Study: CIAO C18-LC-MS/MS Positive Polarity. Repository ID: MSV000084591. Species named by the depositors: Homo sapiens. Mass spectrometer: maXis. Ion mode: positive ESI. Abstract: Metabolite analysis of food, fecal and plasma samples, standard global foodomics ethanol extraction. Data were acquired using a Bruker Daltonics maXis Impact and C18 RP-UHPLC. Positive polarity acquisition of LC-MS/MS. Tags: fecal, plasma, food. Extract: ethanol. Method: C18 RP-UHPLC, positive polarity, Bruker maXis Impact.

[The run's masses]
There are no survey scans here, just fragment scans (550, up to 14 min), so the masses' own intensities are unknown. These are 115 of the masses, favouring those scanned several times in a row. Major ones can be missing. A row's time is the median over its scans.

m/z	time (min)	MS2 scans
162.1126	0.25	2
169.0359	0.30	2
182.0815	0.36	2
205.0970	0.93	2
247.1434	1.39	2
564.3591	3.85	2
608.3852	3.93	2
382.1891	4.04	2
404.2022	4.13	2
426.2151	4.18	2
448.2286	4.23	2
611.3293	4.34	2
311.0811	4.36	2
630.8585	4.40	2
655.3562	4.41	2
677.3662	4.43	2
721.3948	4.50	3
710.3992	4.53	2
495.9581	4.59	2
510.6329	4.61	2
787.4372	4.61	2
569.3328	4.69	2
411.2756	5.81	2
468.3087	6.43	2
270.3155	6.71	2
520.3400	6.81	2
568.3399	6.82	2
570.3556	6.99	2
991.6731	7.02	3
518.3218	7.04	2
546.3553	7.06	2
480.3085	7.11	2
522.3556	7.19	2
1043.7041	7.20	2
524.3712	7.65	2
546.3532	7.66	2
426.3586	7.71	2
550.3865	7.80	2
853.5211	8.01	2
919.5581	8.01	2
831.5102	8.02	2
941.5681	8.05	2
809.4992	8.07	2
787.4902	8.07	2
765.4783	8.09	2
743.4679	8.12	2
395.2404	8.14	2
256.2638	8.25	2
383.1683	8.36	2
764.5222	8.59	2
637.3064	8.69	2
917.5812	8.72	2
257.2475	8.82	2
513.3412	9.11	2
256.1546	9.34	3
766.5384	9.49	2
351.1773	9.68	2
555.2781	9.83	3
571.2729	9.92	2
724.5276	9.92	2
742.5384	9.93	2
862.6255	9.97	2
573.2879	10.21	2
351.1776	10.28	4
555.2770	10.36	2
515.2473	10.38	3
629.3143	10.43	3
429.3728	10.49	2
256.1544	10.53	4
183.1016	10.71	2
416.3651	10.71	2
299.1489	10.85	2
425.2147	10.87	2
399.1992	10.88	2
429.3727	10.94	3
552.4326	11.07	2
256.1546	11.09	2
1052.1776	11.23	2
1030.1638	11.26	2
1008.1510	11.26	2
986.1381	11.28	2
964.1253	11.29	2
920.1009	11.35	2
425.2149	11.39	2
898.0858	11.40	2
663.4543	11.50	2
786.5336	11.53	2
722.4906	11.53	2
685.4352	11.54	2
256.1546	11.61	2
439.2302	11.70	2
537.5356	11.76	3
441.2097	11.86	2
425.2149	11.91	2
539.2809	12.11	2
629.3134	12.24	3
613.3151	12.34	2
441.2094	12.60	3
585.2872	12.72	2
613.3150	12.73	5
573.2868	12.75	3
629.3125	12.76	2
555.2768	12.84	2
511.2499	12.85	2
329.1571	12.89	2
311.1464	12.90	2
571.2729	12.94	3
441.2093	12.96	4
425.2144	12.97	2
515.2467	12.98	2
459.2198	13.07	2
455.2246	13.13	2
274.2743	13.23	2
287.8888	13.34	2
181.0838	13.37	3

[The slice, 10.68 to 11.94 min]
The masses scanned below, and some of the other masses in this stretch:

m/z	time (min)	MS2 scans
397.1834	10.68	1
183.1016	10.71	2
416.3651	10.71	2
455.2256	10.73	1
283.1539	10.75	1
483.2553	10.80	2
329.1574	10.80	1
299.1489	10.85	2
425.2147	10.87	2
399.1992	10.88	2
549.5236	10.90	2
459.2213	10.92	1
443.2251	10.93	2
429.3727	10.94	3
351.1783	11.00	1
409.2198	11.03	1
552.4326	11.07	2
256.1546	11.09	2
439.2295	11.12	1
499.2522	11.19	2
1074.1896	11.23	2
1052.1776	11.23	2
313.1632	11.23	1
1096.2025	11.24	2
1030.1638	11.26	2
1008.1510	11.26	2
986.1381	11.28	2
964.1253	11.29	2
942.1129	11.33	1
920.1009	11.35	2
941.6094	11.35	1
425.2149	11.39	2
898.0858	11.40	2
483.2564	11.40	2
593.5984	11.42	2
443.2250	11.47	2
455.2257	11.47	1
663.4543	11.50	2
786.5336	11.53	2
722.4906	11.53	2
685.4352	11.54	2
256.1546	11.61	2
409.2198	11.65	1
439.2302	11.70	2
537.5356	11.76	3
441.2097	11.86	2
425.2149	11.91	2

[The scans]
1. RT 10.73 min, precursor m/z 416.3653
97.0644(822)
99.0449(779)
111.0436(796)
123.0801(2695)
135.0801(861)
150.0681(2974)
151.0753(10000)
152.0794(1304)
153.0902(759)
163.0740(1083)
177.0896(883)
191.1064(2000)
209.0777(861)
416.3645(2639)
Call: Small ions: 99.0449 C5H7O2+. Formula: undetermined. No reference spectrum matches.

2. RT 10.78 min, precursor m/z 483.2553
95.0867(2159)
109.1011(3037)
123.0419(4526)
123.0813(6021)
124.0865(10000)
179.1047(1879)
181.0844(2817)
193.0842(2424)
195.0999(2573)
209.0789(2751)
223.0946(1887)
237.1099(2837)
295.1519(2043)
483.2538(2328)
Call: Small ions: 109.1011 C8H13+. Formula: undetermined. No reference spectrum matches.

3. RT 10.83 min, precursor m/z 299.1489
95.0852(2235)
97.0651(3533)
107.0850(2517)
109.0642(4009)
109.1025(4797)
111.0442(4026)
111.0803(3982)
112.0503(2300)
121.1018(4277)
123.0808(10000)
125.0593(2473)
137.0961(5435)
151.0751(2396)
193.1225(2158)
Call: Best ion formula, uncertain: C15H23O6+. Estimated probability 0.75.
Annotated peaks: 193.1225 C12H17O2+ | 151.0751 C9H11O2+ | 137.0961 C9H13O+ | 125.0593 C7H9O2+ | 121.1018 C9H13+ | 111.0803 C7H11O+ | 111.0442 C6H7O2+ | 109.1025 C8H13+ | 109.0642 C7H9O+ | 107.0850 C8H11+ | 97.0651 C6H9O+ | 95.0852 C7H11+

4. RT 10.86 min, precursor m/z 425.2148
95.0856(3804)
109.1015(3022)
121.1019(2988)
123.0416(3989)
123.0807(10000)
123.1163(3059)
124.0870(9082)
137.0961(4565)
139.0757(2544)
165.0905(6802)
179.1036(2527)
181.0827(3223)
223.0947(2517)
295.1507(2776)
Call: C20H34NaO8+; most likely C20H34O8 as [M+Na]+. No structure assigned. A better scan would help confirm this. Estimated probability 0.82.
Annotated peaks: 223.0947 C10H16NaO4+ | 139.0757 C8H11O2+ | 137.0961 C9H13O+ | 123.1163 C9H15+ | 121.1019 C9H13+ | 109.1015 C8H13+ | 95.0856 C7H11+

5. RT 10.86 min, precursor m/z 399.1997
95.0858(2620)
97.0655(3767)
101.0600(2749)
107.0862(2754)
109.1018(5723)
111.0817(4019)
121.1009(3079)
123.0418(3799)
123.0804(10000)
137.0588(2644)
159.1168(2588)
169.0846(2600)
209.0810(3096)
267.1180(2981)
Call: Small ions: 109.1018 C8H13+, 107.0862 C8H11+, 101.0600 C5H9O2+, 97.0655 C6H9O+, 95.0858 C7H11+. Formula: undetermined. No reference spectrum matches.

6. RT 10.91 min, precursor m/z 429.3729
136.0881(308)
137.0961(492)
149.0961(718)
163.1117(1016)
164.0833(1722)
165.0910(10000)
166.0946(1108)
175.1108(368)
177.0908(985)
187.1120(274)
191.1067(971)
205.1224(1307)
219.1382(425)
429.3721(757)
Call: C29H49O2+; most likely C29H48O2 as [M+H]+. No structure assigned. Estimated probability 0.74. Class: Prenol lipids.
Annotated peaks: 429.3721 C29H49O2+ (precursor) | 219.1382 C14H19O2+ | 205.1224 C13H17O2+ | 191.1067 C12H15O2+ | 177.0908 C11H13O2+ | 165.0910 C10H13O2+ | 164.0833 C10H12O2+• | 163.1117 C11H15O+ | 149.0961 C10H13O+ | 137.0961 C9H13O+

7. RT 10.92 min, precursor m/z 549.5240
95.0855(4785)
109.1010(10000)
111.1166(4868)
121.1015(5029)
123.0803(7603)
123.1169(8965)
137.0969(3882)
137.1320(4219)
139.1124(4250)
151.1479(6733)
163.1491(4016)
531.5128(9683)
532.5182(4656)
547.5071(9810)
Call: Small ions: 163.1491 C12H19+, 139.1124 C9H15O+, 137.0969 C9H13O+, 123.1169 C9H15+, 121.1015 C9H13+, 95.0855 C7H11+. Formula: undetermined. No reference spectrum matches.

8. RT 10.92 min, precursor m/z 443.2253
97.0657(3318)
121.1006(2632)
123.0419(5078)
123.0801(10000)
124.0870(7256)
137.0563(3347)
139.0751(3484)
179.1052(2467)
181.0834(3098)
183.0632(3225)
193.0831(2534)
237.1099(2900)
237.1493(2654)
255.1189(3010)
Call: Best ion formula, uncertain: C20H36NaO9+. A better scan would help confirm this. Estimated probability 0.72.
Annotated peaks: 237.1493 C14H21O3+ | 183.0632 C7H12NaO4+ | 179.1052 C9H16NaO2+ | 139.0751 C8H11O2+ | 121.1006 C9H13+ | 97.0657 C6H9O+

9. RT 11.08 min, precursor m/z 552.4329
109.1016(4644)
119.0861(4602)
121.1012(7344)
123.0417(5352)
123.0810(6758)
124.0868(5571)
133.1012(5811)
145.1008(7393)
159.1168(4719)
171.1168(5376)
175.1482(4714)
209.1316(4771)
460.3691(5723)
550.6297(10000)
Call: Small ions: 133.1012 C10H13+, 124.0868 C6H10N3+, 121.1012 C9H13+, 119.0861 C9H11+, 109.1016 C8H13+. Formula: undetermined. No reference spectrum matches.

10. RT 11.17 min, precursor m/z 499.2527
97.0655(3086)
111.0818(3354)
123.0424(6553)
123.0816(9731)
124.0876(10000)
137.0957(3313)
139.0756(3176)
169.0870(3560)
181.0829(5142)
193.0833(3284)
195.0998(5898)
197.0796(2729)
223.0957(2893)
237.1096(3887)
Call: Best ion formula, uncertain: C23H40NaO10+. Estimated probability 0.56.
Annotated peaks: 223.0957 C10H16NaO4+ | 193.0833 C9H14NaO3+ | 169.0870 C9H13O3+ | 139.0756 C8H11O2+ | 137.0957 C9H13O+ | 97.0655 C6H9O+

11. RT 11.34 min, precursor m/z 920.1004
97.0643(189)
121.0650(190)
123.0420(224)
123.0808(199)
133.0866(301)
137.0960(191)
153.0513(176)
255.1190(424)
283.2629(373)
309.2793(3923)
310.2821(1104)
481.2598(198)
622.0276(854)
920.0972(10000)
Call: Small ions: 133.0866 C6H13O3+. Formula: undetermined. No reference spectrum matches.

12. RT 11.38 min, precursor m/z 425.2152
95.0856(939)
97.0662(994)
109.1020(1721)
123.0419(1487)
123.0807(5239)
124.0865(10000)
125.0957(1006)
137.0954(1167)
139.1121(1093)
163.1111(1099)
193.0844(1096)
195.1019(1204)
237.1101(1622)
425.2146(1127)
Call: C20H34NaO8+; most likely C20H34O8 as [M+Na]+. No structure assigned. A better scan would help confirm this. Estimated probability 0.85.
Annotated peaks: 425.2146 C20H34NaO8+ (precursor) | 193.0844 C9H14NaO3+ | 139.1121 C9H15O+ | 125.0957 C8H13O+ | 109.1020 C8H13+ | 95.0856 C7H11+

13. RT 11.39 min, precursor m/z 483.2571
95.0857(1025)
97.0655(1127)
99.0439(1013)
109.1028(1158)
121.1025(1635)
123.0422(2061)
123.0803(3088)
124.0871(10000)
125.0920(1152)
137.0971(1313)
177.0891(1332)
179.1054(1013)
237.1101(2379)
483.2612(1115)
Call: Small ions: 124.0871 C6H10N3+, 99.0439 C5H7O2+, 97.0655 C6H9O+, 95.0857 C7H11+. Formula: undetermined. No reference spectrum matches.

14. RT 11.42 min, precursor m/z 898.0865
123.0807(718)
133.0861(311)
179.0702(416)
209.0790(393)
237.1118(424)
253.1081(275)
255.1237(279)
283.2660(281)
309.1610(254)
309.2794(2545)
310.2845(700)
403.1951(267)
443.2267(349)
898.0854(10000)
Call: Small ions: 133.0861 C6H13O3+. Formula: undetermined. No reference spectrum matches.

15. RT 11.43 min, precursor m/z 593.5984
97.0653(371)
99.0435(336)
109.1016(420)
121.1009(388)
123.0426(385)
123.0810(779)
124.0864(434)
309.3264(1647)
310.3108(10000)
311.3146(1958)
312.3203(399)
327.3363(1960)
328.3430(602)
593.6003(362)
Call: Likely CCCCCCCCCCCCCCCCCC(=O)NCCNC(=O)CCCCCCCCCCCCCCCCC or a close isomer (C38H76N2O2, [M+H]+). Estimated probability 0.72. Class: Fatty Acyls.
Annotated peaks: 593.6003 C38H77N2O2+ (precursor) | 310.3108 C20H40NO+ | 109.1016 C8H13+

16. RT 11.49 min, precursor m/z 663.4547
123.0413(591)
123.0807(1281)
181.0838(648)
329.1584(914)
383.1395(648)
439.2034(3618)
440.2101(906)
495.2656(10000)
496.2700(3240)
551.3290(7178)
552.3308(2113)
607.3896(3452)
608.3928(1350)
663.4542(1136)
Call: [M+H]+ of C42H63O4P, probably Tris(2,4-di-tert-butylphenyl)phosphate, CC(C)(C)c1ccc(OP(=O)(Oc2ccc(C(C)(C)C)cc2C(C)(C)C)Oc2ccc(C(C)(C)C)cc2C(C)(C)C)c(C(C)(C)C)c1.

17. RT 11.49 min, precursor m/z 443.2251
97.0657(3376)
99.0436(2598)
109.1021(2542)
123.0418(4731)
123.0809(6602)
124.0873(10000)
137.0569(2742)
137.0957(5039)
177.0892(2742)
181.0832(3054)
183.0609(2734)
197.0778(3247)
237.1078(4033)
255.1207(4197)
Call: Best ion formula, uncertain: C20H36NaO9+. This ion alone may not settle the call. Estimated probability 0.65.
Annotated peaks: 177.0892 C9H14NaO2+ | 137.0957 C9H13O+ | 109.1021 C8H13+ | 99.0436 C5H7O2+ | 97.0657 C6H9O+

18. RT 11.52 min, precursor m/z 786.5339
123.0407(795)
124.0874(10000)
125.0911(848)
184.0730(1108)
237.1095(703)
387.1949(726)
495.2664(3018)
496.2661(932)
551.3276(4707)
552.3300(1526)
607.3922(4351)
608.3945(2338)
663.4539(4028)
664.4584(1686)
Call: Small ions: 124.0874 C6H10N3+. Formula: undetermined. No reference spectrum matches.

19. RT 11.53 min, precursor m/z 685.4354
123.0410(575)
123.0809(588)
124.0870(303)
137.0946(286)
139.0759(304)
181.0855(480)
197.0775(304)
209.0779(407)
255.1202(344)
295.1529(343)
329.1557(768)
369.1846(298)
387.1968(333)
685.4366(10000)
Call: Comes out with scan 16, and together they fit one molecule, C42H63O4P, as [M+H]+ there and [M+Na]+ here. That would make the ion C42H63NaO4P+.

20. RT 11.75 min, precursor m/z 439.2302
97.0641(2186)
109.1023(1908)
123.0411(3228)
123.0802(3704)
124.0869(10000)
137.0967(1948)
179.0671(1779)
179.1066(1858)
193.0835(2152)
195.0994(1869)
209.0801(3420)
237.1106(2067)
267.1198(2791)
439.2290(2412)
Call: Small ions: 137.0967 C9H13O+, 124.0869 C6H10N3+. Formula: undetermined. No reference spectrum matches.

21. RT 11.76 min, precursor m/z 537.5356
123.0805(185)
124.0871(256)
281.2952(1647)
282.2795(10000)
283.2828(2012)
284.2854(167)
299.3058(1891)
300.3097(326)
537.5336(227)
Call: Tentatively N-[2-(hexadecanoylamino)ethyl]hexadecanamide, CCCCCCCCCCCCCCCC(=O)NCCNC(=O)CCCCCCCCCCCCCCC or a related isomer (C34H68N2O2, [M+H]+). Estimated probability 0.68. Class: Fatty Acyls.
Annotated peaks: 537.5336 C34H69N2O2+ (precursor) | 299.3058 C18H39N2O+ | 282.2795 C18H36NO+ | 281.2952 C18H37N2+

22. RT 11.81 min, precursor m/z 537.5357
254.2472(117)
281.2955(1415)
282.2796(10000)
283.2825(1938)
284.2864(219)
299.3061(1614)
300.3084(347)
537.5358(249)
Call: Tentatively N-[2-(hexadecanoylamino)ethyl]hexadecanamide, CCCCCCCCCCCCCCCC(=O)NCCNC(=O)CCCCCCCCCCCCCCC or a related isomer (C34H68N2O2, [M+H]+). Estimated probability 0.68. Class: Fatty Acyls.
Annotated peaks: 537.5358 C34H69N2O2+ (precursor) | 299.3061 C18H39N2O+ | 282.2796 C18H36NO+ | 281.2955 C18H37N2+

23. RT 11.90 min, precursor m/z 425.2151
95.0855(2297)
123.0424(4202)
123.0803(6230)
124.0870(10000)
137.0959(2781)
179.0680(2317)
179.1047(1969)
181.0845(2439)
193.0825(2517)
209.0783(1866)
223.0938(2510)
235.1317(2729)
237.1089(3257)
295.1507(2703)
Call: C20H34NaO8+; most likely C20H34O8 as [M+Na]+. No structure assigned. A better scan would help confirm this. Estimated probability 0.86.
Annotated peaks: 235.1317 C12H20NaO3+ | 223.0938 C10H16NaO4+ | 179.1047 C9H16NaO2+ | 179.0680 C8H12NaO3+ | 137.0959 C9H13O+ | 95.0855 C7H11+

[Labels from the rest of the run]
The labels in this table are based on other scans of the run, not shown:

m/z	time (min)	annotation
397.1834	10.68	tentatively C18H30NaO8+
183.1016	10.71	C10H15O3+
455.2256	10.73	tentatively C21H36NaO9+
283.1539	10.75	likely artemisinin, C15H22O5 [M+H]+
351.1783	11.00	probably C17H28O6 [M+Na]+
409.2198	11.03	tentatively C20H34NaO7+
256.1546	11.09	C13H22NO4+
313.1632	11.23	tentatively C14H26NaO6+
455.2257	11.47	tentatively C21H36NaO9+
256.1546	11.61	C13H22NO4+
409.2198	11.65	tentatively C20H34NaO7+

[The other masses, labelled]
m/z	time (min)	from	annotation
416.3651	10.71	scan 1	not assigned
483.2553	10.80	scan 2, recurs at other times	not assigned (perhaps background, or a peak's tail)
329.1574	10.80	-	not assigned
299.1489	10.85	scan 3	tentatively C15H23O6+
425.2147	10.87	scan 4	probably C20H34O8 [M+Na]+
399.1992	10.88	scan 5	not assigned
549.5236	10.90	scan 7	not assigned
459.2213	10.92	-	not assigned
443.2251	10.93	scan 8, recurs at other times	tentatively C20H36NaO9+ (perhaps background, or a peak's tail)
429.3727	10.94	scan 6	probably C29H48O2 [M+H]+
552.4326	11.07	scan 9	not assigned
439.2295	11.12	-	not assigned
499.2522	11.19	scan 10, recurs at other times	tentatively C23H40NaO10+ (perhaps background, or a peak's tail)
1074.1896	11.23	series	probably a PEG-type polymer or detergent, in a series 44.026 Da apart in neutral mass
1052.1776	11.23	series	probably a PEG-type polymer or detergent, in a series 44.026 Da apart in neutral mass
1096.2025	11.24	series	probably a PEG-type polymer or detergent, in a series 44.026 Da apart in neutral mass
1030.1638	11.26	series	probably a PEG-type polymer or detergent, in a series 44.026 Da apart in neutral mass
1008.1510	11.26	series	probably a PEG-type polymer or detergent, in a series 44.026 Da apart in neutral mass
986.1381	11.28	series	probably a PEG-type polymer or detergent, in a series 44.026 Da apart in neutral mass
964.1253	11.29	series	probably a PEG-type polymer or detergent, in a series 44.026 Da apart in neutral mass
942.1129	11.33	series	probably a PEG-type polymer or detergent, in a series 44.026 Da apart in neutral mass
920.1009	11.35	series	probably a PEG-type polymer or detergent, in a series 44.026 Da apart in neutral mass
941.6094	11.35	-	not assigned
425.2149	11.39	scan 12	probably C20H34O8 [M+Na]+
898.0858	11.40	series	probably a PEG-type polymer or detergent, in a series 44.026 Da apart in neutral mass
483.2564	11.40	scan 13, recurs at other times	not assigned (perhaps background, or a peak's tail)
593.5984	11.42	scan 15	likely CCCCCCCCCCCCCCCCCC(=O)NCCNC(=O)CCCCCCCCCCCCCCCCC or an isomer, C38H76N2O2 [M+H]+, usually a lab contaminant
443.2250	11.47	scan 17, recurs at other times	tentatively C20H36NaO9+ (perhaps background, or a peak's tail)
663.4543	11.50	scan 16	likely Tris(2,4-di-tert-butylphenyl)phosphate, C42H63O4P [M+H]+, usually a lab contaminant
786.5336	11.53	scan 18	not assigned
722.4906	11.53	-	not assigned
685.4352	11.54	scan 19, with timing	probably [M+Na]+ of the molecule that gives 663.4543 (likely Tris(2,4-di-tert-butylphenyl)phosphate), usually a lab contaminant
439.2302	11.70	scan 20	not assigned
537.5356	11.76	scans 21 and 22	tentatively N-[2-(hexadecanoylamino)ethyl]hexadecanamide or an isomer, C34H68N2O2 [M+H]+, usually a lab contaminant
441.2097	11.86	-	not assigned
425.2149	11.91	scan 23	probably C20H34O8 [M+Na]+

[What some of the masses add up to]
- At 11.50 min, 2 masses probably come from one molecule, likely Tris(2,4-di-tert-butylphenyl)phosphate (C42H63O4P), usually a lab contaminant: 663.4543 [M+H]+ and 685.4352 [M+Na]+.